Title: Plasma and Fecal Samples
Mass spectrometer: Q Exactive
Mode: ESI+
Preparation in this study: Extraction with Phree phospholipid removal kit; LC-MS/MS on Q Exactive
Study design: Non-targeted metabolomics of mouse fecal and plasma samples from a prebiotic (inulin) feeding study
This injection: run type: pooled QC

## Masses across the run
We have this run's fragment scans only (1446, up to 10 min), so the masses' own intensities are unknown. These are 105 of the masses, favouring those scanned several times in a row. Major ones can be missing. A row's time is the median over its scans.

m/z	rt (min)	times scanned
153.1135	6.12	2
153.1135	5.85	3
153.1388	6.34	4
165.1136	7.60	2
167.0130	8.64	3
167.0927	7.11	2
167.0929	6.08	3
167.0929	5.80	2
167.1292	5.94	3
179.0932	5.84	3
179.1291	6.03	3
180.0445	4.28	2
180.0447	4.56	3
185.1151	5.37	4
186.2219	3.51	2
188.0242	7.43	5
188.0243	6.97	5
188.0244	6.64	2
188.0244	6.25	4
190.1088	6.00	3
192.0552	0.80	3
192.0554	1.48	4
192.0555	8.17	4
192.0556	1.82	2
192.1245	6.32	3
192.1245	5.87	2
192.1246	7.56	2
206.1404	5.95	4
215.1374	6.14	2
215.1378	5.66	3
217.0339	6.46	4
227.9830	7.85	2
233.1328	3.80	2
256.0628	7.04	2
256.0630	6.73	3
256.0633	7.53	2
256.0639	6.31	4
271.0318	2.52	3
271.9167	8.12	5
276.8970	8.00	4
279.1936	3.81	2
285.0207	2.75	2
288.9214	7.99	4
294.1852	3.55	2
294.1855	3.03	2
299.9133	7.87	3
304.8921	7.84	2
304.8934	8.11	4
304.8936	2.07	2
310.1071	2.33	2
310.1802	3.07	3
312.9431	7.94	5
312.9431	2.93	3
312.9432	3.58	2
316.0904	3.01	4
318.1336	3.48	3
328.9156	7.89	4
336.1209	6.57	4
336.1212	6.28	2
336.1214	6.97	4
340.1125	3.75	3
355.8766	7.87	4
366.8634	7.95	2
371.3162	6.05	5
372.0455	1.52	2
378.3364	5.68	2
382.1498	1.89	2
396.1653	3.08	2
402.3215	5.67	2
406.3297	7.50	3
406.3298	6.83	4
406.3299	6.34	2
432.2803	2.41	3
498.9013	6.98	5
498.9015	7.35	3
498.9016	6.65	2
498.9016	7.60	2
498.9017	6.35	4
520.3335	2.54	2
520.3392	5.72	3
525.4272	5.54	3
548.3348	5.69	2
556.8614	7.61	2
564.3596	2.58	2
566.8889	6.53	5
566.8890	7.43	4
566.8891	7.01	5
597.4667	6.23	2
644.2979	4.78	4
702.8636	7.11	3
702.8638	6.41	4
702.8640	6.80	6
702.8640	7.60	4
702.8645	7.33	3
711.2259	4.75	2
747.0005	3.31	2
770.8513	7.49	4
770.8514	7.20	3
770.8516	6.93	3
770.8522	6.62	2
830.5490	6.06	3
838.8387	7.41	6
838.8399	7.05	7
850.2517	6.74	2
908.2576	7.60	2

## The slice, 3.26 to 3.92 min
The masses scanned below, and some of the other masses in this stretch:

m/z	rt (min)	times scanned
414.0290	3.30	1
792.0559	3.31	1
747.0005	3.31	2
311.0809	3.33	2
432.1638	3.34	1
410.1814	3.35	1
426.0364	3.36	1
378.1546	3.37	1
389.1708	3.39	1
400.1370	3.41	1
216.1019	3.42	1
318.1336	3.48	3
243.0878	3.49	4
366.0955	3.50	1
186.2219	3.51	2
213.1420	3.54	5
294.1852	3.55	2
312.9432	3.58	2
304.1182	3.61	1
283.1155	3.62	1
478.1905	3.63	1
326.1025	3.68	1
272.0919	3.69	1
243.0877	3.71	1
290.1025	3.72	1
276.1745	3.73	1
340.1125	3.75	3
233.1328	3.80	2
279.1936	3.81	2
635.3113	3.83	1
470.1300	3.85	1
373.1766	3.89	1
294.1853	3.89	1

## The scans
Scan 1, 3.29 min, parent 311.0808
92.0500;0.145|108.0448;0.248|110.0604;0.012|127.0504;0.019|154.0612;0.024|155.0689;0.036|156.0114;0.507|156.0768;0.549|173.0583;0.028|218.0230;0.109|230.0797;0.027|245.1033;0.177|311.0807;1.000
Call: Sulfadimethoxine, C12H14N4O4S, [M+H]+, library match (level 2). SMILES COc1cc(NS(=O)(=O)c2ccc(N)cc2)nc(OC)n1. Compound class: Benzenoids > Benzene and substituted derivatives.
Annotated peaks: 92.0500 C6H6N+ (*c1ccc(N)cc1) | 108.0448 C6H6NO+ | 110.0604 C6H8NO+ | 127.0504 C5H7N2O2+ (C7H8N2O2S lost) | 154.0612 C6H8N3O2+ (*Nc1cc(OC)nc(OC)n1) | 156.0114 C6H6NO2S+ (*S(=O)(=O)c1ccc(N)cc1) | 156.0768 C6H10N3O2+ (*Nc1cc(OC)nc(OC)n1) | 218.0230 C6H8N3O4S+ (*S(=O)(=O)Nc1cc(OC)nc(OC)n1) | 245.1033 C12H13N4O2+ (H2O2S lost) | 311.0807 C12H15N4O4S+ (precursor)

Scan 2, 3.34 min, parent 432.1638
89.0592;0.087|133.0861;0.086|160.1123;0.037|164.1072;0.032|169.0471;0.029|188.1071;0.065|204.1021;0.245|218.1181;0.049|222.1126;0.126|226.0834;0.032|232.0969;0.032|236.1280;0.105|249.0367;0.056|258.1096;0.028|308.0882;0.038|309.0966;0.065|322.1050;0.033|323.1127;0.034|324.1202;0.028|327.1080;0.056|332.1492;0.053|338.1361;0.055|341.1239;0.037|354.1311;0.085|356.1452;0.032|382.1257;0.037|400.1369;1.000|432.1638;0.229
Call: Ion C20H27NNaO8+, likely [M+Na]+ of C20H27NO8; structure open. Another ion of the same compound would help confirm this.
Annotated peaks: 89.0592 C4H9O2+ | 133.0861 C6H13O3+ | 188.1071 C12H14NO+ | 204.1021 C12H14NO2+ | 218.1181 C13H16NO2+ | 222.1126 C12H16NO3+ | 236.1280 C13H18NO3+ (C7H9NaO5 lost) | 249.0367 C10H10NaO6+ (C10H17NO2 lost) | 309.0966 C15H17O7+ (C5H10NNaO lost) | 327.1080 C15H19O8+ (C5H8NNa lost) | 332.1492 C18H22NO5+ (C2H5NaO3 lost) | 338.1361 C18H21NNaO4+ (C2H6O4 lost) | 354.1311 C18H21NNaO5+ (C2H6O3 lost) | 400.1369 C19H23NNaO7+ (CH4O lost) | 432.1638 C20H27NNaO8+ (precursor)

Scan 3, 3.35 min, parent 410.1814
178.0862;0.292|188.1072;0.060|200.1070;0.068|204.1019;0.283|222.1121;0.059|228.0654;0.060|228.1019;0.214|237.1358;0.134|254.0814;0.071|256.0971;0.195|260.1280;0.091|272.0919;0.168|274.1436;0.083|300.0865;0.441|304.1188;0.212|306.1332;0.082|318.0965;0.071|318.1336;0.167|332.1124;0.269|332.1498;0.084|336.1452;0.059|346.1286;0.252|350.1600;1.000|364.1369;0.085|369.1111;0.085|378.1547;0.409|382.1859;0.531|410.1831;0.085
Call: Elutes with scan 2, and the two masses fit one molecule, C20H27NO8, as [M+Na]+ there and [M+H]+ here. The ion is then C20H28NO8+.
Annotated peaks: 178.0862 C10H12NO2+ | 188.1072 C12H14NO+ | 200.1070 C13H14NO+ | 204.1019 C12H14NO2+ | 222.1121 C12H16NO3+ (C8H12O5 lost) | 228.1019 C14H14NO2+ (C6H14O6 lost) | 237.1358 C13H19NO3+• | 260.1280 C15H18NO3+ (C5H10O5 lost) | 274.1436 C16H20NO3+ (C4H8O5 lost) | 304.1188 C16H18NO5+ (C4H10O3 lost) | 306.1332 C16H20NO5+ (C4H8O3 lost) | 318.1336 C17H20NO5+ (C3H8O3 lost) | 332.1124 C17H18NO6+ | 332.1498 C18H22NO5+ (C2H6O3 lost) | 336.1452 C17H22NO6+ (C3H6O2 lost) | 346.1286 C18H20NO6+ | 350.1600 C18H24NO6+ (C2H4O2 lost) | 378.1547 C19H24NO7+ (CH4O lost) | 382.1859 C19H28NO7+ (CO lost) | 410.1831 C20H28NO8+ (precursor)

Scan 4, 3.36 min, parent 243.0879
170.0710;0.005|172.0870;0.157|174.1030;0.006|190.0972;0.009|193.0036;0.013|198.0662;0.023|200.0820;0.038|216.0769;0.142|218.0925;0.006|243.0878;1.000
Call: Neutral formula C12H10N4O2 ([M+H]+); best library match lumichrome, SMILES Cc1cc2nc3nc(O)nc(O)c3nc2cc1C. (Pteridines and derivatives).
Annotated peaks: 172.0870 C10H10N3+ (C2HNO2 lost) | 198.0662 C11H8N3O+ (CH3NO lost) | 200.0820 C11H10N3O+ (HNCO lost) | 216.0769 C11H10N3O2+ (HCN lost) | 243.0878 C12H11N4O2+ (precursor)

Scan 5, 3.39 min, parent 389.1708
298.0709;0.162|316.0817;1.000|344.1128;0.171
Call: Ion formula probably C20H25N2O6+.
Annotated peaks: 316.0817 C16H14NO6+ (C4H11N lost) | 344.1128 C18H18NO6+ (C2H7N lost)

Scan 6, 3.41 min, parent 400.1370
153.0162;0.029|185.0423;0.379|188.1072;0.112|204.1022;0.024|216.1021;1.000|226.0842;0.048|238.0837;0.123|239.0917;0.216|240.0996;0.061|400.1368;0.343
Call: Ion C19H23NNaO7+, likely [M+Na]+ of C19H23NO7; structure open.
Annotated peaks: 185.0423 C6H10NaO5+ | 188.1072 C12H14NO+ | 216.1021 C13H14NO2+ (C6H9NaO5 lost) | 226.0842 C12H13NNaO2+ (C7H10O5 lost) | 238.0837 C13H13NNaO2+ (C6H10O5 lost) | 239.0917 C12H15O5+ (C7H8NNaO2 lost) | 240.0996 C13H15NNaO2+ (C6H8O5 lost) | 400.1368 C19H23NNaO7+ (precursor)

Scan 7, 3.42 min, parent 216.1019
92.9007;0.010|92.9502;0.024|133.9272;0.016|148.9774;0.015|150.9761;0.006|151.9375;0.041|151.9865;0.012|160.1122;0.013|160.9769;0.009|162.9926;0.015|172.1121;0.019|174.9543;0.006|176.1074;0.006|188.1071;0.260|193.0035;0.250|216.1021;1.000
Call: Ion formula probably C13H14NO2+.

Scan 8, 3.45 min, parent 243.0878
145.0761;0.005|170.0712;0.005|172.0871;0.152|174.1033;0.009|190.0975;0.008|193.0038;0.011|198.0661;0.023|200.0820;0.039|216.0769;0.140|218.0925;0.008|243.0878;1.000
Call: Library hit: lumichrome; C12H10N4O2; [M+H]+; Cc1cc2nc3nc(O)nc(O)c3nc2cc1C. Belongs to Pteridines and derivatives.
Annotated peaks: 172.0871 C10H10N3+ (C2HNO2 lost) | 198.0661 C11H8N3O+ (CH3NO lost) | 200.0820 C11H10N3O+ (HNCO lost) | 216.0769 C11H10N3O2+ (HCN lost) | 243.0878 C12H11N4O2+ (precursor)

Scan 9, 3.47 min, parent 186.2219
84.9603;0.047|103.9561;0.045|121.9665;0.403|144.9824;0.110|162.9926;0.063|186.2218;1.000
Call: Ion formula probably C12H28N+.

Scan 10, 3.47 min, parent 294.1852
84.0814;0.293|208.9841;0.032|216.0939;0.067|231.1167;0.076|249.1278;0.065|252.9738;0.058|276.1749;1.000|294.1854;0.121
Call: Ion C20H24NO+, likely [M+H]+ of C20H23NO; structure open. Likely class: Dibenzocycloheptenes.
Annotated peaks: 84.0814 C5H10N+ | 231.1167 C18H15+ | 249.1278 C18H17O+ (C2H7N lost) | 276.1749 C20H22N+ (H2O lost) | 294.1854 C20H24NO+ (precursor)

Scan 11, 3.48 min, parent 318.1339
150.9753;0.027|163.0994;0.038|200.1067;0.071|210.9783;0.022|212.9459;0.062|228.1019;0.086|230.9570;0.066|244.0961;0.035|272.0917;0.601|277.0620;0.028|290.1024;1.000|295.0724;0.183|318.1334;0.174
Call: Ion C17H20NO5+, likely [M+H]+ of C17H19NO5; structure open.
Annotated peaks: 200.1067 C13H14NO+ (C4H6O4 lost) | 228.1019 C14H14NO2+ (C3H6O3 lost) | 272.0917 C15H14NO4+ (C2H6O lost) | 290.1024 C15H16NO5+ (C2H4 lost) | 318.1334 C17H20NO5+ (precursor)

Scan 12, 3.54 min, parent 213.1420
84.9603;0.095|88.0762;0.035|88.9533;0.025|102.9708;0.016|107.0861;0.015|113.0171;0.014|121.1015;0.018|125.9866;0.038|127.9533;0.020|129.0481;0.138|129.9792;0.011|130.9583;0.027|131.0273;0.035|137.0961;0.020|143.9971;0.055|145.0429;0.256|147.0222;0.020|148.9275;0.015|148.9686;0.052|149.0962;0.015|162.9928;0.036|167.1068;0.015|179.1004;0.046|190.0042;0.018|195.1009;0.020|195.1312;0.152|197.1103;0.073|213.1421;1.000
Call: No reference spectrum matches. No formula scored well. Neutral losses: H2O to 195.1312.

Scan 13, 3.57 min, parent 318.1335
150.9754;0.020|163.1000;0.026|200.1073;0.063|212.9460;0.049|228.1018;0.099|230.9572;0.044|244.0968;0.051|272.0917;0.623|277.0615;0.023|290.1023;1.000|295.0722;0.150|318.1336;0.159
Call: Ion C17H20NO5+, likely [M+H]+ of C17H19NO5; structure open.
Annotated peaks: 200.1073 C13H14NO+ (C4H6O4 lost) | 228.1018 C14H14NO2+ (C3H6O3 lost) | 244.0968 C14H14NO3+ (C3H6O2 lost) | 272.0917 C15H14NO4+ (C2H6O lost) | 290.1023 C15H16NO5+ (C2H4 lost) | 318.1336 C17H20NO5+ (precursor)

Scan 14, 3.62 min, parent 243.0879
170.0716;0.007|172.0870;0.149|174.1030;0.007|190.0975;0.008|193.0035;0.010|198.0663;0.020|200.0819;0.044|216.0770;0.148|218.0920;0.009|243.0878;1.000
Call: [M+H]+, C12H10N4O2, Cc1cc2nc3nc(O)nc(O)c3nc2cc1C, lumichrome [level 2]. Class: Organoheterocyclic compounds > Pteridines and derivatives.
Annotated peaks: 172.0870 C10H10N3+ (C2HNO2 lost) | 198.0663 C11H8N3O+ (CH3NO lost) | 200.0819 C11H10N3O+ (HNCO lost) | 216.0770 C11H10N3O2+ (HCN lost) | 243.0878 C12H11N4O2+ (precursor)

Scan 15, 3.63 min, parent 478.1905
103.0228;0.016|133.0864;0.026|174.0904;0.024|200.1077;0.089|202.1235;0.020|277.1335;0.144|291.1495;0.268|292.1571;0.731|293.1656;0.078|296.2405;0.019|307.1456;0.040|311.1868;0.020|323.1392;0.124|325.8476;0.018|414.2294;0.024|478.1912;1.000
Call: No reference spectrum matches. No formula scored well.

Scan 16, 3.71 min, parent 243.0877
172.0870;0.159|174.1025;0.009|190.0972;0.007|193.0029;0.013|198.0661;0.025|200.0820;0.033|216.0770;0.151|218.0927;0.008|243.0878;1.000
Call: lumichrome, C12H10N4O2, [M+H]+, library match (level 2). SMILES n1c2cc(C)c(C)cc2nc2nc(O)nc(O)c12. Belongs to Pteridines and derivatives.
Annotated peaks: 172.0870 C10H10N3+ (C2HNO2 lost) | 198.0661 C11H8N3O+ (CH3NO lost) | 200.0820 C11H10N3O+ (HNCO lost) | 216.0770 C11H10N3O2+ (HCN lost) | 243.0878 C12H11N4O2+ (precursor)

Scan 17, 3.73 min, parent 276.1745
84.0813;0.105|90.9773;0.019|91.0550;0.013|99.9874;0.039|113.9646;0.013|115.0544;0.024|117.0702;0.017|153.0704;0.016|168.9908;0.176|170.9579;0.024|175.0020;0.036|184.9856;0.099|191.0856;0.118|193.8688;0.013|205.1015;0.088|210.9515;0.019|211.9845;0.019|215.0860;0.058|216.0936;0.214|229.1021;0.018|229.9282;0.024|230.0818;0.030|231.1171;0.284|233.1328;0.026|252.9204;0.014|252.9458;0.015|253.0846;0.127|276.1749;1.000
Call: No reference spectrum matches. No formula scored well. Neutral losses: C2H7N to 231.1171.

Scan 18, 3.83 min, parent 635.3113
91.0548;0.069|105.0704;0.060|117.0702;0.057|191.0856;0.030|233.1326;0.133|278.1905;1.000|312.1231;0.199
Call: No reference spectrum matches. Formula candidates: C39H43N2O6+, score 0.16.

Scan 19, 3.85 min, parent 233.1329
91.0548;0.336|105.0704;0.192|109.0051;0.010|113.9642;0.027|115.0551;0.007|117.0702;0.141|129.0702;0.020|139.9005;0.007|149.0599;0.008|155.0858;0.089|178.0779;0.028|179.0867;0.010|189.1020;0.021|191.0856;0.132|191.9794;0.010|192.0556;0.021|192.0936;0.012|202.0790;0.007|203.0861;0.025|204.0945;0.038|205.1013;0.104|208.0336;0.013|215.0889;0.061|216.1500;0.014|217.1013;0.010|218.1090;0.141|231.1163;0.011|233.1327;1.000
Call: Ion formula C18H17+; adduct and structure open. May be an in-source fragment.
Annotated peaks: 91.0548 C7H7+ (C11H10 lost) | 105.0704 C8H9+ (C10H8 lost) | 117.0702 C9H9+ (C9H8 lost) | 129.0702 C10H9+ (C8H8 lost) | 155.0858 C12H11+ (C6H6 lost) | 191.0856 C15H11+ (C3H6 lost) | 203.0861 C16H11+ (C2H6 lost) | 204.0945 C16H12+• | 205.1013 C16H13+ (C2H4 lost) | 218.1090 C17H14+• | 233.1327 C18H17+ (precursor)

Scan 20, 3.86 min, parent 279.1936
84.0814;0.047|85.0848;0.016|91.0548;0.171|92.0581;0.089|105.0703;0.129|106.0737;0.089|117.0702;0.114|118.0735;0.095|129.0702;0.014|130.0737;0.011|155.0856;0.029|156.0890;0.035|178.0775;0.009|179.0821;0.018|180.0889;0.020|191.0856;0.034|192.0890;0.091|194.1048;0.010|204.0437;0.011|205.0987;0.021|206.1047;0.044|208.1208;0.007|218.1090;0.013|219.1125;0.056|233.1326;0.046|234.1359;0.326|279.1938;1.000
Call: Ion formula probably C20H24N+. What was isolated is the M+1 isotope of that ion.

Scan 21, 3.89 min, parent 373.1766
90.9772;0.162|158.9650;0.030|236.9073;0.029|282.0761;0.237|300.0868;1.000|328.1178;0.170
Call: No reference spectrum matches. Formula candidates: C20H25N2O5+, score 0.15.

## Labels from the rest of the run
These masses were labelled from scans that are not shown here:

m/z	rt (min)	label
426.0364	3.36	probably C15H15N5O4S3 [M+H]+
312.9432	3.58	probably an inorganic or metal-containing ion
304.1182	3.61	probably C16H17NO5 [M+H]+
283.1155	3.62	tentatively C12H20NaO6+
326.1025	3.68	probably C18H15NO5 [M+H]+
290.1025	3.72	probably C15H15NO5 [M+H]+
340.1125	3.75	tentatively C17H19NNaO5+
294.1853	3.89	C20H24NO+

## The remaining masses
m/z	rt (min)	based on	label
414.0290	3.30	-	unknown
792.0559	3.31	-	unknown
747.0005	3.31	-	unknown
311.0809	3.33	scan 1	putatively Sulfadimethoxine, C12H14N4O4S [M+H]+, often an added standard
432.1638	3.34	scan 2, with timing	probably [M+Na]+ of the molecule that gives 410.1814 (C20H27NO8)
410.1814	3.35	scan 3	probably C20H27NO8 [M+H]+
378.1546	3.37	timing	probably [M+H]+ of the molecule that gives 400.1370 (C19H23NO7)
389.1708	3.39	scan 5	tentatively C20H25N2O6+
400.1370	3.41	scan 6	probably C19H23NO7 [M+Na]+
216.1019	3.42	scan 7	tentatively C13H14NO2+
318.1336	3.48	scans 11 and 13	probably C17H19NO5 [M+H]+
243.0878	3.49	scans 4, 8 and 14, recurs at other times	putatively lumichrome, C12H10N4O2 [M+H]+ (perhaps background, or a peak's tail)
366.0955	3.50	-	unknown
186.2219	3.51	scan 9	tentatively C12H28N+
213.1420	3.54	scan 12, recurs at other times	unknown (perhaps background, or a peak's tail)
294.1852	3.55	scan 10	probably C20H23NO [M+H]+
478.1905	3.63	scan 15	unknown
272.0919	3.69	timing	probably [M+H-H2O]+ of the molecule that gives 290.1025 (C15H15NO5)
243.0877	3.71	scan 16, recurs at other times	putatively lumichrome, C12H10N4O2 [M+H]+ (perhaps background, or a peak's tail)
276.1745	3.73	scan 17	unknown
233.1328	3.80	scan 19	C18H17+
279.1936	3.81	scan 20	perhaps an isotope peak of C20H24N+
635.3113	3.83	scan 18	unknown
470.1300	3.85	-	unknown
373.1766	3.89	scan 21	unknown

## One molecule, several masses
- At 3.35 min, 2 masses probably come from one molecule, C20H27NO8: 410.1814 [M+H]+ and 432.1638 [M+Na]+.
- At 3.41 min, 2 masses probably come from one molecule, C19H23NO7: 400.1370 [M+Na]+ and 378.1546 [M+H]+.
- At 3.72 min, 2 masses probably come from one molecule, C15H15NO5: 290.1025 [M+H]+ and 272.0919 [M+H-H2O]+.